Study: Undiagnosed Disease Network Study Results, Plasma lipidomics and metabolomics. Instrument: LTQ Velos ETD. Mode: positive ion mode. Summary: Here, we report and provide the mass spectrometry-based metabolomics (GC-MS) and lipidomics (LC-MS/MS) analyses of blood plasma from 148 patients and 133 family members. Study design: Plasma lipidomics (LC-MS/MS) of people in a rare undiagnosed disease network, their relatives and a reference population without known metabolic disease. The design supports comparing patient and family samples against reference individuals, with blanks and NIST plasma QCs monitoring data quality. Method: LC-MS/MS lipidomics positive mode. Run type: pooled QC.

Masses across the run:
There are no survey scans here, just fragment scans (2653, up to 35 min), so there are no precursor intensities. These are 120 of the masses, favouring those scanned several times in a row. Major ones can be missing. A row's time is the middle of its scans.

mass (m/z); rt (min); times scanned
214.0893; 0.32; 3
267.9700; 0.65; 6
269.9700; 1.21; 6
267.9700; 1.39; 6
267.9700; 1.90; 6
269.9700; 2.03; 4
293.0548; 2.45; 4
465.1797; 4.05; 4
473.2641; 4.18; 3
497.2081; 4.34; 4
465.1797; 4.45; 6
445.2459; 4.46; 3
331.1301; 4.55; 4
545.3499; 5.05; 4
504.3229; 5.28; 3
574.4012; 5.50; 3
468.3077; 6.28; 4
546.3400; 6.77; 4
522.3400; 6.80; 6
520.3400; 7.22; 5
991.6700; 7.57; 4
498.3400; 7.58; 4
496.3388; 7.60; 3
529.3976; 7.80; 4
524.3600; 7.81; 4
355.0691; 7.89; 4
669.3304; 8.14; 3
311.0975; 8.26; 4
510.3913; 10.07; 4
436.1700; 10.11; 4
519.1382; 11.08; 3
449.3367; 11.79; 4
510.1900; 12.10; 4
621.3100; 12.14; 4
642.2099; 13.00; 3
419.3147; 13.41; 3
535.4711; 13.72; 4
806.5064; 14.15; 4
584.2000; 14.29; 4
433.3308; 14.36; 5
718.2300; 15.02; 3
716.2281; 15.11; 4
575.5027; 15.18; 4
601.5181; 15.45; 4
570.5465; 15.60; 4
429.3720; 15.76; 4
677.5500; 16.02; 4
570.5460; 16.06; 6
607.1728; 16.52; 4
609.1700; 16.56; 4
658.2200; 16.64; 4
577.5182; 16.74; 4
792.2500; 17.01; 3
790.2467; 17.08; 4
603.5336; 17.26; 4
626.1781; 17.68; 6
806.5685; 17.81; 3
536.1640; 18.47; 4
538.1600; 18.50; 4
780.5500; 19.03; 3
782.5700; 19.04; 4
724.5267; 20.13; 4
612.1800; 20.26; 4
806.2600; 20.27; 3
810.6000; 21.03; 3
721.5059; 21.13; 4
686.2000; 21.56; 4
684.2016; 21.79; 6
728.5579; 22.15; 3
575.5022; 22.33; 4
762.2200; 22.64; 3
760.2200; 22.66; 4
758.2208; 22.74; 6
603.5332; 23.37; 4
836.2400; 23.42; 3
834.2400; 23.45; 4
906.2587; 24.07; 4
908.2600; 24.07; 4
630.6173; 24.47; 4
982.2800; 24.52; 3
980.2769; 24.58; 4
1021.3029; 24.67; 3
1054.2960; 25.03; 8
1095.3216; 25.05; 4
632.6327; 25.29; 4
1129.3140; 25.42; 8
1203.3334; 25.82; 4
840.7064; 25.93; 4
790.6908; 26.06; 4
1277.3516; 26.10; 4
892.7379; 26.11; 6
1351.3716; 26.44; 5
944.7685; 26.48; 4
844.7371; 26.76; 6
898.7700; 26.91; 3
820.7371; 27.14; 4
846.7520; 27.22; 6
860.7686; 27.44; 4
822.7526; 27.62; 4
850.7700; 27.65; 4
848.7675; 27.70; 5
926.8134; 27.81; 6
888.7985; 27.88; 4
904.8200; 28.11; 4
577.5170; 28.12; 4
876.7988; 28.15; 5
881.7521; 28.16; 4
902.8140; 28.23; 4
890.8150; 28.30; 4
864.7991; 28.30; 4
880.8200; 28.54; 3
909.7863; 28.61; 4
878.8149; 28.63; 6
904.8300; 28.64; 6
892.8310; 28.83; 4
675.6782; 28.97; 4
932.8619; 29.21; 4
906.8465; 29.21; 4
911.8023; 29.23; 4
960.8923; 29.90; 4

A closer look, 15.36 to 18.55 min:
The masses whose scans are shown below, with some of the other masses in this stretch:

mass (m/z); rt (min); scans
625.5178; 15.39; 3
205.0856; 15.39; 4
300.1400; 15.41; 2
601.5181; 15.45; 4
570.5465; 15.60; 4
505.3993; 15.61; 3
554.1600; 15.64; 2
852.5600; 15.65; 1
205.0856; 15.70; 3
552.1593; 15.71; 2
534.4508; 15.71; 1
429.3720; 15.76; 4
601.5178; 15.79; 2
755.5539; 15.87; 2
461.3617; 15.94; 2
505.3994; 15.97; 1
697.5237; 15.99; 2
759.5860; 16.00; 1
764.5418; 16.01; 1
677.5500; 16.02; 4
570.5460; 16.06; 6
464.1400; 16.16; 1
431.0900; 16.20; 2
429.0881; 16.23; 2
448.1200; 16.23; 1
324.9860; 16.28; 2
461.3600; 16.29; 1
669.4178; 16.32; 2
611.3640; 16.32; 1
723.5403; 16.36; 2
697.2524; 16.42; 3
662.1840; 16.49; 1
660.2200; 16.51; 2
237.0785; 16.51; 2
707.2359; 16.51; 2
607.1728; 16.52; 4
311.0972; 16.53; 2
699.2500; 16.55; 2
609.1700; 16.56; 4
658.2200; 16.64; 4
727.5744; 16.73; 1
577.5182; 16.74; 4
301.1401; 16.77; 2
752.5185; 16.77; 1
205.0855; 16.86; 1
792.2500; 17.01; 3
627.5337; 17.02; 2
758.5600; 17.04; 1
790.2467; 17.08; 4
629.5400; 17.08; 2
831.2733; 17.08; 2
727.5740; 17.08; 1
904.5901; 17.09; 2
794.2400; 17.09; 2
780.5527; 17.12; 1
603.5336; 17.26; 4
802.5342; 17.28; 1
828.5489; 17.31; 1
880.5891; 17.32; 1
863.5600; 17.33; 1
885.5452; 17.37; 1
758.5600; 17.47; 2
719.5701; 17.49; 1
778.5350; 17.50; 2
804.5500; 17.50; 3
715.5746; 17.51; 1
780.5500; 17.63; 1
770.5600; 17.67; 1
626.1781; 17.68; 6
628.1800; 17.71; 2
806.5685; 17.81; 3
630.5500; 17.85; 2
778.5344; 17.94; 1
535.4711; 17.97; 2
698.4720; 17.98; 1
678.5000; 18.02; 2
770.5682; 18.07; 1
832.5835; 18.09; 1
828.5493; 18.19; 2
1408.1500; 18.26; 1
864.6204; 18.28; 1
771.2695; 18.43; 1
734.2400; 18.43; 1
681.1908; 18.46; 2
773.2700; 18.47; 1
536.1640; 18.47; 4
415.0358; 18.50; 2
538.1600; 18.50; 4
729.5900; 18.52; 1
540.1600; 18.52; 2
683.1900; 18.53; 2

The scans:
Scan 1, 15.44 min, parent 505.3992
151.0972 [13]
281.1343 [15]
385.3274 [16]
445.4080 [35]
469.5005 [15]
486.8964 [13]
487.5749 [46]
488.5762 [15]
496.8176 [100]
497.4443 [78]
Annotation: Tentative composition C30H53N2O4+. This scan alone may not settle the call. Much of the strong signal is not assigned to this ion.

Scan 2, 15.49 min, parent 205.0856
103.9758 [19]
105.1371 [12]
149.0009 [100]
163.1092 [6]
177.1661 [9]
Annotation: Tentative composition C12H13O3+. This scan alone may not settle the call. Much of the strong signal is not assigned to this ion.

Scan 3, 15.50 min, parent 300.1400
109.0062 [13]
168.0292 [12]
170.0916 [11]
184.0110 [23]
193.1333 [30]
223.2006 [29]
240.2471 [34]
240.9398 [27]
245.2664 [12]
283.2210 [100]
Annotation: No annotation.

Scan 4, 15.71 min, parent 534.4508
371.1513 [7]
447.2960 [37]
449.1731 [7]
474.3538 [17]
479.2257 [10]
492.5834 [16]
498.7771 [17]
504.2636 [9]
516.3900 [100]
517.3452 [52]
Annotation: Tentative composition C33H60NO4+. This scan alone may not settle the call. Much of the strong signal is not assigned to this ion.

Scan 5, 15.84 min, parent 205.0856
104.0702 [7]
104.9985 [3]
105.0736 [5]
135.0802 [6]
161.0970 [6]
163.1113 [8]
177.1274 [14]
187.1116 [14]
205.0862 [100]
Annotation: Tentative composition C12H13O3+.

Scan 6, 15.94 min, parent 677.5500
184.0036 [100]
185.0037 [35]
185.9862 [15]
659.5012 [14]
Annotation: Tentative composition C37H76N2O6P+. What was isolated is the M+2 isotope of that ion.

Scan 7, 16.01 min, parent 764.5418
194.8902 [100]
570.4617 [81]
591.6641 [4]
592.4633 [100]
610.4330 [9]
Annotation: Tentative composition C40H79NO10P+. This scan alone may not settle the call.

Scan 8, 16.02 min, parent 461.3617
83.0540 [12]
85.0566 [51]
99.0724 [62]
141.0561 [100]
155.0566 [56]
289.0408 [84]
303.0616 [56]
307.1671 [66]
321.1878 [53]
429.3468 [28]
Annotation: Tentative composition C29H49O4+. This scan alone may not settle the call. Much of the strong signal is not assigned to this ion.

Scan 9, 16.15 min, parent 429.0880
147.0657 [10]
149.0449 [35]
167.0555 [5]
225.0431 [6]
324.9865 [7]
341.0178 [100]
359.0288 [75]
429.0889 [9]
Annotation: Reads as siloxane background ion. Confidence 0.95.

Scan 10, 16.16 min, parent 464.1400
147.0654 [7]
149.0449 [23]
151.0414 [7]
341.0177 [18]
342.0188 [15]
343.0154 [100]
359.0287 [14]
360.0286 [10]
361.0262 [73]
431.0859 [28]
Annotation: Tentative formulas, best first: C18H26NO13+ 0.11.

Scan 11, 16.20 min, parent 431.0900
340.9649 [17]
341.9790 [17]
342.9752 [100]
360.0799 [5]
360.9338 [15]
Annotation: Reads as inorganic or metal-containing ion. Confidence 0.80.

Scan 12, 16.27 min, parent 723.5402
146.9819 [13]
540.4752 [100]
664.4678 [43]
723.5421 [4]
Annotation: Tentatively the lipid SM 34:2;O2 (C39H77N2O6P, [M+Na]+). Confidence 0.55.
Peaks:
- m/z 146.9819 C2H5NaO4P+
- m/z 664.4678 C36H68NNaO6P+
- m/z 723.5421 precursor

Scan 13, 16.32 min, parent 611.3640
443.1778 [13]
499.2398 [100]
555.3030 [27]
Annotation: Tentative composition C40H52O3P+. Confidence 0.66. Class: Benzene and substituted derivatives.
Candidates for C40H51O3P [M+H]+, with the chance of each:
- CC(C)(C)c1ccc(OP(Oc2ccc(-c3ccccc3)cc2)Oc2ccc(C(C)(C)C)cc2C(C)(C)C)c(C(C)(C)C)c1 (in silico) (0.10)
- none of these (0.90)
Peaks:
- m/z 443.1778 C28H28O3P+
- m/z 499.2398 C32H36O3P+
- m/z 555.3030 C36H44O3P+

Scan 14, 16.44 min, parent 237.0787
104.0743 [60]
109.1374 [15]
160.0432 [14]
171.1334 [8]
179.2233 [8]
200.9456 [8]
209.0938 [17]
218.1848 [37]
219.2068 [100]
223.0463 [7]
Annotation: Tentative composition C12H14ClN2O+. This scan alone may not settle the call. Much of the strong signal is not assigned to this ion.

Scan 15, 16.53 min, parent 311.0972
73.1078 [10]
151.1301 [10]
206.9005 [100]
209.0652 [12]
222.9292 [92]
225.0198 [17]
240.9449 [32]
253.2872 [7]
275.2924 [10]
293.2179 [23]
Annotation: Reads as siloxane background ion. This scan alone may not settle the call. Confidence 0.93.

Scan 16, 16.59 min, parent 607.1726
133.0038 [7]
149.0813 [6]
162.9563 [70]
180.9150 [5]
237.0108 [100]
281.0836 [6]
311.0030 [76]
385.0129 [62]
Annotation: Tentative formulas, best first: C31H31N2O9S+ 0.14.

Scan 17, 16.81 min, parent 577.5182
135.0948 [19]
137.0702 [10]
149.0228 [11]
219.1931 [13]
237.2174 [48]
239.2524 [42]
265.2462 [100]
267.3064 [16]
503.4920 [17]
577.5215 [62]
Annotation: Tentative composition C37H69O4+. This scan alone may not settle the call. Much of the strong signal is not assigned to this ion.

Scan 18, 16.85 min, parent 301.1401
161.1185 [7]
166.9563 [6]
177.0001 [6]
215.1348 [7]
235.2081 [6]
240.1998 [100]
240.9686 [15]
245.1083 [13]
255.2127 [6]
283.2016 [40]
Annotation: The ion is C16H22NaO4+. This ion alone may not settle the call. Much of the strong signal is not assigned to this ion.

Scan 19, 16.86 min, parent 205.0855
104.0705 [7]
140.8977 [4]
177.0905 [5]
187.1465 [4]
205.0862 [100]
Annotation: Tentative composition C12H13O3+.

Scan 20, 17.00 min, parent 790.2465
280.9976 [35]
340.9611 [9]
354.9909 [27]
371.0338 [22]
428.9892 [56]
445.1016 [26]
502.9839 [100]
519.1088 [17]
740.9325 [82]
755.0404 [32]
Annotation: Reads as siloxane background ion. This scan alone may not settle the call. Confidence 0.93.

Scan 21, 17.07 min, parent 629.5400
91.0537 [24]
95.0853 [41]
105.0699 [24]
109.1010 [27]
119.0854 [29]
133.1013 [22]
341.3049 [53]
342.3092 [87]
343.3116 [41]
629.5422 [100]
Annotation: Tentative composition C41H71O4+. What was isolated is the M+2 isotope of that ion. Confidence 0.81.

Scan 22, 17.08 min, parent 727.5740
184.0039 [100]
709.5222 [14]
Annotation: Ion C41H80N2O6P+, likely [M+H]+ of C41H79N2O6P; structure open. This scan alone may not settle the call. Confidence 0.78.
Peaks:
- m/z 184.0039 C6H5N2O3P+•

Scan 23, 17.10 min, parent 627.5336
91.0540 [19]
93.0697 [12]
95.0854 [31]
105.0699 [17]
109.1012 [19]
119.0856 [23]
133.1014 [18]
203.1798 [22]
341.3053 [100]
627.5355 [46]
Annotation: Tentative composition C41H71O4+.
Peaks:
- m/z 91.0540 C7H7+
- m/z 93.0697 C7H9+
- m/z 95.0854 C7H11+
- m/z 105.0699 C8H9+
- m/z 109.1012 C8H13+
- m/z 119.0856 C9H11+
- m/z 133.1014 C10H13+
- m/z 203.1798 C15H23+
- m/z 341.3053 C21H41O3+
- m/z 627.5355 precursor

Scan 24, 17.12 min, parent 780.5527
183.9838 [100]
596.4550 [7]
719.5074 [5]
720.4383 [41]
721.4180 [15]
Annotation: The ion is C44H79NO8P+. This scan alone may not settle the call. Much of the strong signal is not assigned to this ion.

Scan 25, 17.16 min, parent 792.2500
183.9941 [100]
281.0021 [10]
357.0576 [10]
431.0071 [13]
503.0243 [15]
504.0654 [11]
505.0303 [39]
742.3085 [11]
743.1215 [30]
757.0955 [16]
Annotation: Reads as siloxane background ion. This scan alone may not settle the call. Confidence 0.93.

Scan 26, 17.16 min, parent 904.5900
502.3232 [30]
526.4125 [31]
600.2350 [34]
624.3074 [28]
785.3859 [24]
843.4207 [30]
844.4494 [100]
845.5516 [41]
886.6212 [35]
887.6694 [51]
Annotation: Tentative composition C47H87NO13P+. Much of the strong signal is not assigned to this ion.

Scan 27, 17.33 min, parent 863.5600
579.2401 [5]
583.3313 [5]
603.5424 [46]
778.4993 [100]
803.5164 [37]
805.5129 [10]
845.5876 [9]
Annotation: Ion C45H84O13P+, likely [M+H]+ of C45H83O13P; structure open. This scan alone may not settle the call. Confidence 0.71.
Peaks:
- m/z 778.4993 C40H75O12P+•

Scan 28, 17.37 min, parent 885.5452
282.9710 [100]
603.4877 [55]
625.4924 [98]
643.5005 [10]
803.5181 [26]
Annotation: Appears at about the same time as scan 27, and together they fit one molecule, C45H83O13P, as [M+H]+ there and [M+Na]+ here. That would make the ion C45H83NaO13P+.
Peaks:
- m/z 643.5005 C35H73NaO6P+

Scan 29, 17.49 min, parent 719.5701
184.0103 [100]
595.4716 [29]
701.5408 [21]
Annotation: Tentative composition C39H80N2O7P+. This scan alone may not settle the call.

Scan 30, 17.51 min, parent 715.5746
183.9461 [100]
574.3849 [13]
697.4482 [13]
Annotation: Tentative composition C40H80N2O6P+. This scan alone may not settle the call. Much of the strong signal is not assigned to this ion.

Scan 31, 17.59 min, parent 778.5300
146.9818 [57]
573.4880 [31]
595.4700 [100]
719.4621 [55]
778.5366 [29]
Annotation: Tentative composition C42H78NNaO8P+. Confidence 0.51. Class: Glycerophospholipids.
Peaks:
- m/z 146.9818 C2H5NaO4P+
- m/z 573.4880 C37H65O4+
- m/z 719.4621 C39H69NaO8P+
- m/z 778.5366 precursor

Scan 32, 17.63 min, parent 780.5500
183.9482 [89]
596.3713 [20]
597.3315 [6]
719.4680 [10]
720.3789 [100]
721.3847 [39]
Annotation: Tentative composition C44H79NO8P+. This scan alone may not settle the call. Much of the strong signal is not assigned to this ion.

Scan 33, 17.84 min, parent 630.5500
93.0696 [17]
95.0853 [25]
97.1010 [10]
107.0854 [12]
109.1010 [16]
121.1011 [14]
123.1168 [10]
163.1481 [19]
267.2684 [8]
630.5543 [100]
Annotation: By mass alone: 163.1481 C12H19+, 123.1168 C9H15+, 121.1011 C9H13+, 109.1010 C8H13+, 107.0854 C8H11+, 97.1010 C7H13+, 95.0853 C7H11+, 93.0696 C7H9+.

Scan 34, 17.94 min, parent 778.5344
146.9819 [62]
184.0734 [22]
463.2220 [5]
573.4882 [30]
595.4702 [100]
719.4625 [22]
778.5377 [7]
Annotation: Tentative composition C42H78NNaO8P+. Confidence 0.51. Class: Glycerophospholipids.
Peaks:
- m/z 146.9819 C2H5NaO4P+
- m/z 463.2220 C23H37NaO6P+
- m/z 573.4882 C37H65O4+
- m/z 719.4625 C39H69NaO8P+
- m/z 778.5377 precursor

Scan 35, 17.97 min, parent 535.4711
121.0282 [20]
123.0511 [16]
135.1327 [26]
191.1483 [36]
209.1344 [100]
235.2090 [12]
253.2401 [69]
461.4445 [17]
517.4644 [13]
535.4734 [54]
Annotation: The ion is C34H63O4+. This scan alone may not settle the call. Much of the strong signal is not assigned to this ion.

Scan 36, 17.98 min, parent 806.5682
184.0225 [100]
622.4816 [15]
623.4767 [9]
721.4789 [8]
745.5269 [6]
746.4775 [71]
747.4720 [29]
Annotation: Tentative composition C46H81NO8P+.

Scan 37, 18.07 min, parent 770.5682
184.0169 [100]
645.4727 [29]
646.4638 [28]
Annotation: Tentative composition C43H81NO8P+.

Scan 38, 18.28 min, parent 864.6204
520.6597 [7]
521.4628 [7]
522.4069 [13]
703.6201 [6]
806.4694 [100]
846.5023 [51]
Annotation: Tentative composition C46H88NO13+. What was isolated is the M+2 isotope of that ion.

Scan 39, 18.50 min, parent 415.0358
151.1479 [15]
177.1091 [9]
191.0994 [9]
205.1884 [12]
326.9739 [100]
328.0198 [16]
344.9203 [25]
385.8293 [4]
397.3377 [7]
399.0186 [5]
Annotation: Reads as inorganic or metal-containing ion. This scan alone may not settle the call. Confidence 0.78.

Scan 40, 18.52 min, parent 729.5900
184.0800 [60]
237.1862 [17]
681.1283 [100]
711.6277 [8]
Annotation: The ion is C41H82N2O6P+. Much of the strong signal is not assigned to this ion.

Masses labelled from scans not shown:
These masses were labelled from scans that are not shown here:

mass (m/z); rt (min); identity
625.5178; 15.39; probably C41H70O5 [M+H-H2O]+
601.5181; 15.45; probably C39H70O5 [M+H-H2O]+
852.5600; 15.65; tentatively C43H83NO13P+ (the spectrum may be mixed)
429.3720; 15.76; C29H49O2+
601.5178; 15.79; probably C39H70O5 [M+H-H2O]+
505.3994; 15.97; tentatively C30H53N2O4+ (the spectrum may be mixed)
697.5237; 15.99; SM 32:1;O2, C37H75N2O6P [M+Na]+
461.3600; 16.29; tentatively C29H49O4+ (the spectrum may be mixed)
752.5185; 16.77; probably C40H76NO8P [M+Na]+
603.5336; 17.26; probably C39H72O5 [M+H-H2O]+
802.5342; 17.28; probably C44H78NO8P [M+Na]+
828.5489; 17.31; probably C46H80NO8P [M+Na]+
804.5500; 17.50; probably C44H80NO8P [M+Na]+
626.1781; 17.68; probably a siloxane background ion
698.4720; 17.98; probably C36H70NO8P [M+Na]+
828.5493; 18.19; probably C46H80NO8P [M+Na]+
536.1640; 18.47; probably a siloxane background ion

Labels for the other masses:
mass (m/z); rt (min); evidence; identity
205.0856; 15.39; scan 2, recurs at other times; tentatively C12H13O3+ (the spectrum may be mixed) (perhaps background, or a peak's tail)
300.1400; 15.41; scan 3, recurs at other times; unknown (perhaps background, or a peak's tail)
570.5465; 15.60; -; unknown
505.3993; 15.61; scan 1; tentatively C30H53N2O4+ (the spectrum may be mixed)
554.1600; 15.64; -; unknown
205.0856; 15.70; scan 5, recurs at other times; tentatively C12H13O3+ (perhaps background, or a peak's tail)
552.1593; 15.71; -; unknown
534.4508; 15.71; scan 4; tentatively C33H60NO4+ (the spectrum may be mixed)
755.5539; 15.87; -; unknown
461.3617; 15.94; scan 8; tentatively C29H49O4+ (the spectrum may be mixed)
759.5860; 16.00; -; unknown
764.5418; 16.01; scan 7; tentatively C40H79NO10P+
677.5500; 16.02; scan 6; perhaps an isotope peak of C37H76N2O6P+
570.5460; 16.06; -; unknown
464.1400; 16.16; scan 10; unknown
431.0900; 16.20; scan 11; probably an inorganic or metal-containing ion
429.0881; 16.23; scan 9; probably a siloxane background ion
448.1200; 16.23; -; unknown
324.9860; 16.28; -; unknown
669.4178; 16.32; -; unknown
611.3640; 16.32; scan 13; tentatively C40H52O3P+
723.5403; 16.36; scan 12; tentatively SM 34:2;O2, C39H77N2O6P [M+Na]+
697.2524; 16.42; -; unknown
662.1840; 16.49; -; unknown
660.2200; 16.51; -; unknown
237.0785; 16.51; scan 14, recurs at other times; tentatively C12H14ClN2O+ (the spectrum may be mixed) (perhaps background, or a peak's tail)
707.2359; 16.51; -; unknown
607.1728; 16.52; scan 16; unknown
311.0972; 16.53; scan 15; probably a siloxane background ion
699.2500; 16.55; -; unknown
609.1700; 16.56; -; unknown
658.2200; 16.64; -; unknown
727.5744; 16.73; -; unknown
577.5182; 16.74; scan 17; tentatively C37H69O4+ (the spectrum may be mixed)
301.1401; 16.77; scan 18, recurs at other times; probably C16H22NaO4+ (the spectrum may be mixed) (perhaps background, or a peak's tail)
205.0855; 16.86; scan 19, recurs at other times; tentatively C12H13O3+ (perhaps background, or a peak's tail)
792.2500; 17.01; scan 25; probably a siloxane background ion
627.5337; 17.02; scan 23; tentatively C41H71O4+
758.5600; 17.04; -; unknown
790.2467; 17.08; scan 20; probably a siloxane background ion
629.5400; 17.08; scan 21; perhaps an isotope peak of C41H71O4+
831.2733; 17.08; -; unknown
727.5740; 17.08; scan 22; probably C41H79N2O6P [M+H]+
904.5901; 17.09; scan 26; tentatively C47H87NO13P+ (the spectrum may be mixed)
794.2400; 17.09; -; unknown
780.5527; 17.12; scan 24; probably C44H79NO8P+ (the spectrum may be mixed)
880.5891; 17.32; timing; probably [M+NH4]+ of the molecule that gives 863.5600 (C45H83O13P)
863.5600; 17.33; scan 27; probably C45H83O13P [M+H]+
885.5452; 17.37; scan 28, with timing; probably [M+Na]+ of the molecule that gives 863.5600 (C45H83O13P)
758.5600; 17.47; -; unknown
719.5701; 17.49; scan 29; tentatively C39H80N2O7P+
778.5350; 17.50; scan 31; tentatively C42H78NNaO8P+
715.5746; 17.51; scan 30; tentatively C40H80N2O6P+ (the spectrum may be mixed)
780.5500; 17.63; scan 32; tentatively C44H79NO8P+ (the spectrum may be mixed)
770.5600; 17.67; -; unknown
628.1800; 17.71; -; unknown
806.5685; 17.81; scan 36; tentatively C46H81NO8P+
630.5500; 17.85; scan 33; unknown
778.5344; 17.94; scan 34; tentatively C42H78NNaO8P+
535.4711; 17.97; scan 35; probably C34H63O4+ (the spectrum may be mixed)
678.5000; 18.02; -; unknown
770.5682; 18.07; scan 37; tentatively C43H81NO8P+
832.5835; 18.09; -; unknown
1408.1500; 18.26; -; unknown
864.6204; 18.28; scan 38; perhaps an isotope peak of C46H88NO13+
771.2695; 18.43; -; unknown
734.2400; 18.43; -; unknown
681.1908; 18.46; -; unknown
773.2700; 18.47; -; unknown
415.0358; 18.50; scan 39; probably an inorganic or metal-containing ion
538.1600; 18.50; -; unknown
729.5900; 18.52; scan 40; probably C41H82N2O6P+ (the spectrum may be mixed)
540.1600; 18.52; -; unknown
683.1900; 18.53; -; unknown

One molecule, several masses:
- At 17.33 min, 3 masses probably come from one molecule, C45H83O13P: 863.5600 [M+H]+, 885.5452 [M+Na]+ and 880.5891 [M+NH4]+.